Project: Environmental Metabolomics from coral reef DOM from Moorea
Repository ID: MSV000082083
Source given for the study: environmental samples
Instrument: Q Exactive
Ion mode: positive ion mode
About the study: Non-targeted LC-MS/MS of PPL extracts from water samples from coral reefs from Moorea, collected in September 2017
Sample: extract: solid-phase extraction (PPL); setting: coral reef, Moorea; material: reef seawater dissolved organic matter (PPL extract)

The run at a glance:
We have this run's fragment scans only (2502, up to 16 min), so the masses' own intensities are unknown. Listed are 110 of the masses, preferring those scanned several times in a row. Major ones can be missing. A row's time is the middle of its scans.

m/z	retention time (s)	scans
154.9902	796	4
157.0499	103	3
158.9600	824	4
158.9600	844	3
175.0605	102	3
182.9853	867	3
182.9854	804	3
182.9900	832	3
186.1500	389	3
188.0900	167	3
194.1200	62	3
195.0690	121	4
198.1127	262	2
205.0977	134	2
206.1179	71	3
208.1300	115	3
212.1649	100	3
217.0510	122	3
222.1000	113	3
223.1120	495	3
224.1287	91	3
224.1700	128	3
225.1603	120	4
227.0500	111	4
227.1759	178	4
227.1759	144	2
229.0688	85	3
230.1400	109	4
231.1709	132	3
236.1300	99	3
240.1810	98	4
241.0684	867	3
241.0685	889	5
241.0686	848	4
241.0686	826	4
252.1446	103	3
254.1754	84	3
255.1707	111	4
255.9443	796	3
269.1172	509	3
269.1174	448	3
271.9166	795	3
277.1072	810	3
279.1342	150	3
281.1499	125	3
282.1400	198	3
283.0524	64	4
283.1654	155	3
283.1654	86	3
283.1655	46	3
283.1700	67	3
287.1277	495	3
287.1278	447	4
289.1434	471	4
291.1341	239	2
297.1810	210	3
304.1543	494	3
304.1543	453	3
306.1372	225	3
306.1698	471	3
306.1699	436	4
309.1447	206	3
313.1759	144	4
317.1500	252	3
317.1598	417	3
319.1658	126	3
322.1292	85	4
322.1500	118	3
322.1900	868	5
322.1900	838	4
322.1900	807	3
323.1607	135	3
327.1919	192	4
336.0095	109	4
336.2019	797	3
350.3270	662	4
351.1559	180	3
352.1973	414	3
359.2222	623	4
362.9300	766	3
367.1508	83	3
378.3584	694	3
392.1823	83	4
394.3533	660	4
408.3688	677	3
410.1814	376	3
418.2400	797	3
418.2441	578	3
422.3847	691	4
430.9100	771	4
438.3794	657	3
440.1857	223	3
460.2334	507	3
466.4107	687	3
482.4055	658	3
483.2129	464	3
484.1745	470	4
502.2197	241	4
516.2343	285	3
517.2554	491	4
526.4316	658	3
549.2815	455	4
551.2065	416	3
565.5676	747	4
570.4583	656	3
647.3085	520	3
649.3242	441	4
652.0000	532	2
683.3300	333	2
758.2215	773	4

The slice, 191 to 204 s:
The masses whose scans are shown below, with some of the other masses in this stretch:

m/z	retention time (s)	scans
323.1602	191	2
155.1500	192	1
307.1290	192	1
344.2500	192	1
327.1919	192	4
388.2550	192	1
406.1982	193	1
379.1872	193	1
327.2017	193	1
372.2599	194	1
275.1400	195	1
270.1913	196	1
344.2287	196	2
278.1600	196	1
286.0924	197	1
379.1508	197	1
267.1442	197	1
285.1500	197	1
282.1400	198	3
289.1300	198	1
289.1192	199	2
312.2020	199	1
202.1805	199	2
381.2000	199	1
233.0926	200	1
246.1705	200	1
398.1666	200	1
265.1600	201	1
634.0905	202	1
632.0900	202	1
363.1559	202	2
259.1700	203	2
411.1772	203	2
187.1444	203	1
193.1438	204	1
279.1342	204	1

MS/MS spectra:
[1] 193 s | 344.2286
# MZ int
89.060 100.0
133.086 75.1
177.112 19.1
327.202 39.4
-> C14H30O8, seen as [M+NH4]+; assigned to heptaethylene glycol, OCCOCCOCCOCCOCCOCCOCCO. Confidence 0.96. Class: Organooxygen compounds.
Candidates for C14H30O8 [M+NH4]+, with the chance of each:
- heptaethylene glycol, OCCOCCOCCOCCOCCOCCOCCO: 0.96
- other: 0.04

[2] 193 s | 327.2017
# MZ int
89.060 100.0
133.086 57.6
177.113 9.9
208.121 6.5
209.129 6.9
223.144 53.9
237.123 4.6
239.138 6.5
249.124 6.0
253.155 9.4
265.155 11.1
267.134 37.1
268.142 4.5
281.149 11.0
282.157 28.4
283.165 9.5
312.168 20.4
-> Appears at about the same time as scan 1, and the two masses fit one molecule, C14H30O8, as [M+NH4]+ there and [M+H]+ here. Without that clue: Fragments with one fitting formula: 133.086 C6H13O3+, 89.060 C4H9O2+.

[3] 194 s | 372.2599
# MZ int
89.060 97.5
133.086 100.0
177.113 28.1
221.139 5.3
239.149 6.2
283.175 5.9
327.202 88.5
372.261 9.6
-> Ion C16H38NO8+, likely [M+NH4]+ of C16H34O8; structure open. Confidence 0.96.
Candidates for C16H34O8 [M+NH4]+, with the chance of each:
- CCOCCOCCOCCOCCOCCOCCOCCO: 0.20
- other: 0.80

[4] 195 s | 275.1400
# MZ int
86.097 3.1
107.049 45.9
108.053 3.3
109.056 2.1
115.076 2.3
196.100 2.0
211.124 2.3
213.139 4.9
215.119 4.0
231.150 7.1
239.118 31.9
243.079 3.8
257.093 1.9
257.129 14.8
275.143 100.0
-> Reads as calcium adduct ion (CaC9H23N4O3+). Confidence 0.51.

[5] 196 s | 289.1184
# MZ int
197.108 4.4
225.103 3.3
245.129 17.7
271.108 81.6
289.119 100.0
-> Composition C15H17N2O4+; not identified further. Confidence 1.00.

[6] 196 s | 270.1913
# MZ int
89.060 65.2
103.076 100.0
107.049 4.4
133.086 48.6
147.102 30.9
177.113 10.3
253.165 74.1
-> C11H24O6, seen as [M+NH4]+; assigned to 2,5,8,11,14-Pentaoxahexadecan-16-ol, COCCOCCOCCOCCOCCO. Confidence 0.95.
Candidates for C11H24O6 [M+NH4]+, with the chance of each:
- 2,5,8,11,14-Pentaoxahexadecan-16-ol, COCCOCCOCCOCCOCCO: 0.95
- other: 0.05

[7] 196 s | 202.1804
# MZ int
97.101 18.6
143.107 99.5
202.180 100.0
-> Composition C11H24NO2+; not identified further. Confidence 1.00.

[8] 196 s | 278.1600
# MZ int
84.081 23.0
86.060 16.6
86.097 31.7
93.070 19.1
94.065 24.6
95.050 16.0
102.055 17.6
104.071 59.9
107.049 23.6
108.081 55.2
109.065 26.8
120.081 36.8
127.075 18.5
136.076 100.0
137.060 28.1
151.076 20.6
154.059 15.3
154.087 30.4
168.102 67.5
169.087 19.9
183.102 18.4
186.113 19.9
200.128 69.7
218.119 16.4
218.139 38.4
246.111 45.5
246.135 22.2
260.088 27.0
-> Mass differences fit C2H4O2 to 218.139. Ion C12H24NO6+, likely [M+H]+ of C12H23NO6; structure open. A better scan would help confirm this. Confidence 0.89.

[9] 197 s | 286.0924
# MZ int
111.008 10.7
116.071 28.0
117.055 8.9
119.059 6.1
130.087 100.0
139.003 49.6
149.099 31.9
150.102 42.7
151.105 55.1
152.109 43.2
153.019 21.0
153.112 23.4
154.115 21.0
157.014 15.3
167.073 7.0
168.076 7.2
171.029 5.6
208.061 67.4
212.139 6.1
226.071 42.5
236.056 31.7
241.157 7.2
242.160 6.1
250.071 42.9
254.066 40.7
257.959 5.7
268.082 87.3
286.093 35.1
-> Ion C12H16NO7+, likely [M+H]+ of C12H15NO7; structure open. Confidence 0.95.

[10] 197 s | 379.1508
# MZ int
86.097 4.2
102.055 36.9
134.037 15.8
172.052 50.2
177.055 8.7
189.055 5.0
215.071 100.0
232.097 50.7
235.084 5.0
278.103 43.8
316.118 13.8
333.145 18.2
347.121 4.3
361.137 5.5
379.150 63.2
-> Mass differences fit CH2O2 to 333.145. Ion C18H23N2O7+, likely [M+H]+ of C18H22N2O7; structure open. Confidence 0.86.

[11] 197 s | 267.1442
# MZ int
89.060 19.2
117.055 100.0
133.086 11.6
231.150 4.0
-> Ion C11H23O7+, likely [M+H]+ of C11H22O7; structure open. Confidence 0.99.
Candidates for C11H22O7 [M+H]+, with the chance of each:
- COC(=O)COCCOCCOCCOCCO: 0.37
- other: 0.63

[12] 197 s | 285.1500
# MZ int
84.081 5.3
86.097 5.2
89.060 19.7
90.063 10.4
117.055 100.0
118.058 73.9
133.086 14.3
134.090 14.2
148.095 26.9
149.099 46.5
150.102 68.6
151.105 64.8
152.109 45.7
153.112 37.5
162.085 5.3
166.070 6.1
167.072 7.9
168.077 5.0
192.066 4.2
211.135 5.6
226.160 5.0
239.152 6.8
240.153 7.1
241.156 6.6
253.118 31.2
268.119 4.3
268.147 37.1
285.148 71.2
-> Fragments with one fitting formula: 133.086 C6H13O3+, 89.060 C4H9O2+, 86.097 C5H12N+, 84.081 C5H10N+.

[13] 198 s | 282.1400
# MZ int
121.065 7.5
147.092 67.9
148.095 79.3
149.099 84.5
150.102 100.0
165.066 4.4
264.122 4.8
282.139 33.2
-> Fragments with one fitting formula: 147.092 C9H11N2+.

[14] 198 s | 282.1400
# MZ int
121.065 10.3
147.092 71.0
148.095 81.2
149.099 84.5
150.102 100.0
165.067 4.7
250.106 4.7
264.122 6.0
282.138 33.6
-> Fragments with one fitting formula: 147.092 C9H11N2+.

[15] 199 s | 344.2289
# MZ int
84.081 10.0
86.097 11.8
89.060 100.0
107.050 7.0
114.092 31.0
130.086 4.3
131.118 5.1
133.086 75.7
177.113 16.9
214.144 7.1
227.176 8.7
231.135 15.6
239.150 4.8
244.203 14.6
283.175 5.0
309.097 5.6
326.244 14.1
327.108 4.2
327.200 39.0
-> Composition C14H34NO8+; not identified further. Confidence 1.00.

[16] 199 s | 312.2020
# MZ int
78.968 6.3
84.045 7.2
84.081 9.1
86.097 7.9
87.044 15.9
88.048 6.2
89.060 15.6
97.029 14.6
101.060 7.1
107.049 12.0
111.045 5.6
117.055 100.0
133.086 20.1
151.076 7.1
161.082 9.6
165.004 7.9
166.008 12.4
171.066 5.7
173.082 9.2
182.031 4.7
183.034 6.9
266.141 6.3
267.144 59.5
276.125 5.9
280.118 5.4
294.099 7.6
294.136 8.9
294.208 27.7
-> Mass differences fit C2H7N to 267.144. Ion C13H30NO7+, likely [M+NH4]+ of C13H26O7; structure open. Confidence 0.72.

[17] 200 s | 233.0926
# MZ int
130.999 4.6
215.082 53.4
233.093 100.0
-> Composition C12H13N2O3+; not identified further. Confidence 1.00.

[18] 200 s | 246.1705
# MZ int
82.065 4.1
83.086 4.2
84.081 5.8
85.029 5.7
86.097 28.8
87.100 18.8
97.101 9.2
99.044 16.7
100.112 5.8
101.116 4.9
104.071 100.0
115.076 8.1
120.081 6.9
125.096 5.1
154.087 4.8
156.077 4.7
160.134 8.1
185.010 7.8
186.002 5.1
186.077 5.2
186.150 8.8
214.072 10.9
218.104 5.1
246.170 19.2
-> Composition C12H24NO4+; not identified further. Confidence 0.99.

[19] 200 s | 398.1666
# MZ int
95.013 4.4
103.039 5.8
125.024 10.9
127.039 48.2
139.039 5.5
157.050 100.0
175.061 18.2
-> Fragments with one fitting formula: 157.050 C7H9O4+, 139.039 C7H7O3+, 127.039 C6H7O3+, 125.024 C6H5O3+, 103.039 C4H7O3+. Candidate ion formulas, none certain: C16H32NO6S2+ 0.10.

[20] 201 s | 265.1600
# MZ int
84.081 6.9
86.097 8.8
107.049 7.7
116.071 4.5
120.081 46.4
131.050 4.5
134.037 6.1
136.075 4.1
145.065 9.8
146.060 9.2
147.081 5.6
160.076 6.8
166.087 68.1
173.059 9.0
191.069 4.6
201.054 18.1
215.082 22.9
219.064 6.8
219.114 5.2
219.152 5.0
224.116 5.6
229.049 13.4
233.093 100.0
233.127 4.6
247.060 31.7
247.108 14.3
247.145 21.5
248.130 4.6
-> Fragments with one fitting formula: 107.049 C7H7O+, 86.097 C5H12N+, 84.081 C5H10N+.

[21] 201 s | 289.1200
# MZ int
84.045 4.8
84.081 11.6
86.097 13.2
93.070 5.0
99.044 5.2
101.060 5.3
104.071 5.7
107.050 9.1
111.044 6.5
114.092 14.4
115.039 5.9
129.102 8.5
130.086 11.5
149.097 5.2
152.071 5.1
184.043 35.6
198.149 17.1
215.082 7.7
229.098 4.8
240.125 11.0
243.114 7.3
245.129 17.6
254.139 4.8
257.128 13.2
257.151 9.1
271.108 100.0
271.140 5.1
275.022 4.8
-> Fragments with one fitting formula: 130.086 C6H12NO2+, 114.092 C6H12NO+, 107.050 C7H7O+, 86.097 C5H12N+, 84.081 C5H10N+.

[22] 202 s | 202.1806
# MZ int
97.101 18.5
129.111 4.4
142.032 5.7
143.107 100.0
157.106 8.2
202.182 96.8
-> Composition C11H24NO2+; not identified further. Confidence 1.00.

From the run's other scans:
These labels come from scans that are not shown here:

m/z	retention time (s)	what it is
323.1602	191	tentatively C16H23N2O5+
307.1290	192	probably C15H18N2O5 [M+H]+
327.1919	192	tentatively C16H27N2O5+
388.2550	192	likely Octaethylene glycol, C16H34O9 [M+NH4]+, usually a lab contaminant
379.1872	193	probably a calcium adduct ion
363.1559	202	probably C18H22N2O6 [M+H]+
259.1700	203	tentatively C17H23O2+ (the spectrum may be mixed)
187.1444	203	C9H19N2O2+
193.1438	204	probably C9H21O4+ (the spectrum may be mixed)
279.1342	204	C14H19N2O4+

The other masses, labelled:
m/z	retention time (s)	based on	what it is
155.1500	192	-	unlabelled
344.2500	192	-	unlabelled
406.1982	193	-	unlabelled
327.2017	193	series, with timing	probably [M+H]+ of the molecule that gives 344.2287 (heptaethylene glycol), usually a lab contaminant
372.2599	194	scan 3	probably C16H34O8 [M+NH4]+
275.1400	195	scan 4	probably a calcium adduct ion
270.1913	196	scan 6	2,5,8,11,14-Pentaoxahexadecan-16-ol, C11H24O6 [M+NH4]+, usually a lab contaminant
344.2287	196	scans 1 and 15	heptaethylene glycol, C14H30O8 [M+NH4]+, usually a lab contaminant
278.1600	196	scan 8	probably C12H23NO6 [M+H]+
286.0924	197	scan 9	probably C12H15NO7 [M+H]+
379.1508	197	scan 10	probably C18H22N2O7 [M+H]+
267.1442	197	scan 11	probably C11H22O7 [M+H]+
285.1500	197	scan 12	unlabelled
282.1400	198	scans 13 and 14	unlabelled
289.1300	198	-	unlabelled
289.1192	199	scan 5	C15H17N2O4+
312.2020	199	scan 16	probably C13H26O7 [M+NH4]+
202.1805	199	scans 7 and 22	C11H24NO2+
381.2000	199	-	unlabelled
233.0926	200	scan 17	C12H13N2O3+
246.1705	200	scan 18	C12H24NO4+
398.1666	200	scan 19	unlabelled
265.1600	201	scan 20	unlabelled
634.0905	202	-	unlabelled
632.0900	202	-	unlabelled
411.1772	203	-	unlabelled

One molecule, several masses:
- At 196 s, 2 masses probably come from one molecule, heptaethylene glycol (C14H30O8), usually a lab contaminant: 344.2287 [M+NH4]+ and 327.2017 [M+H]+.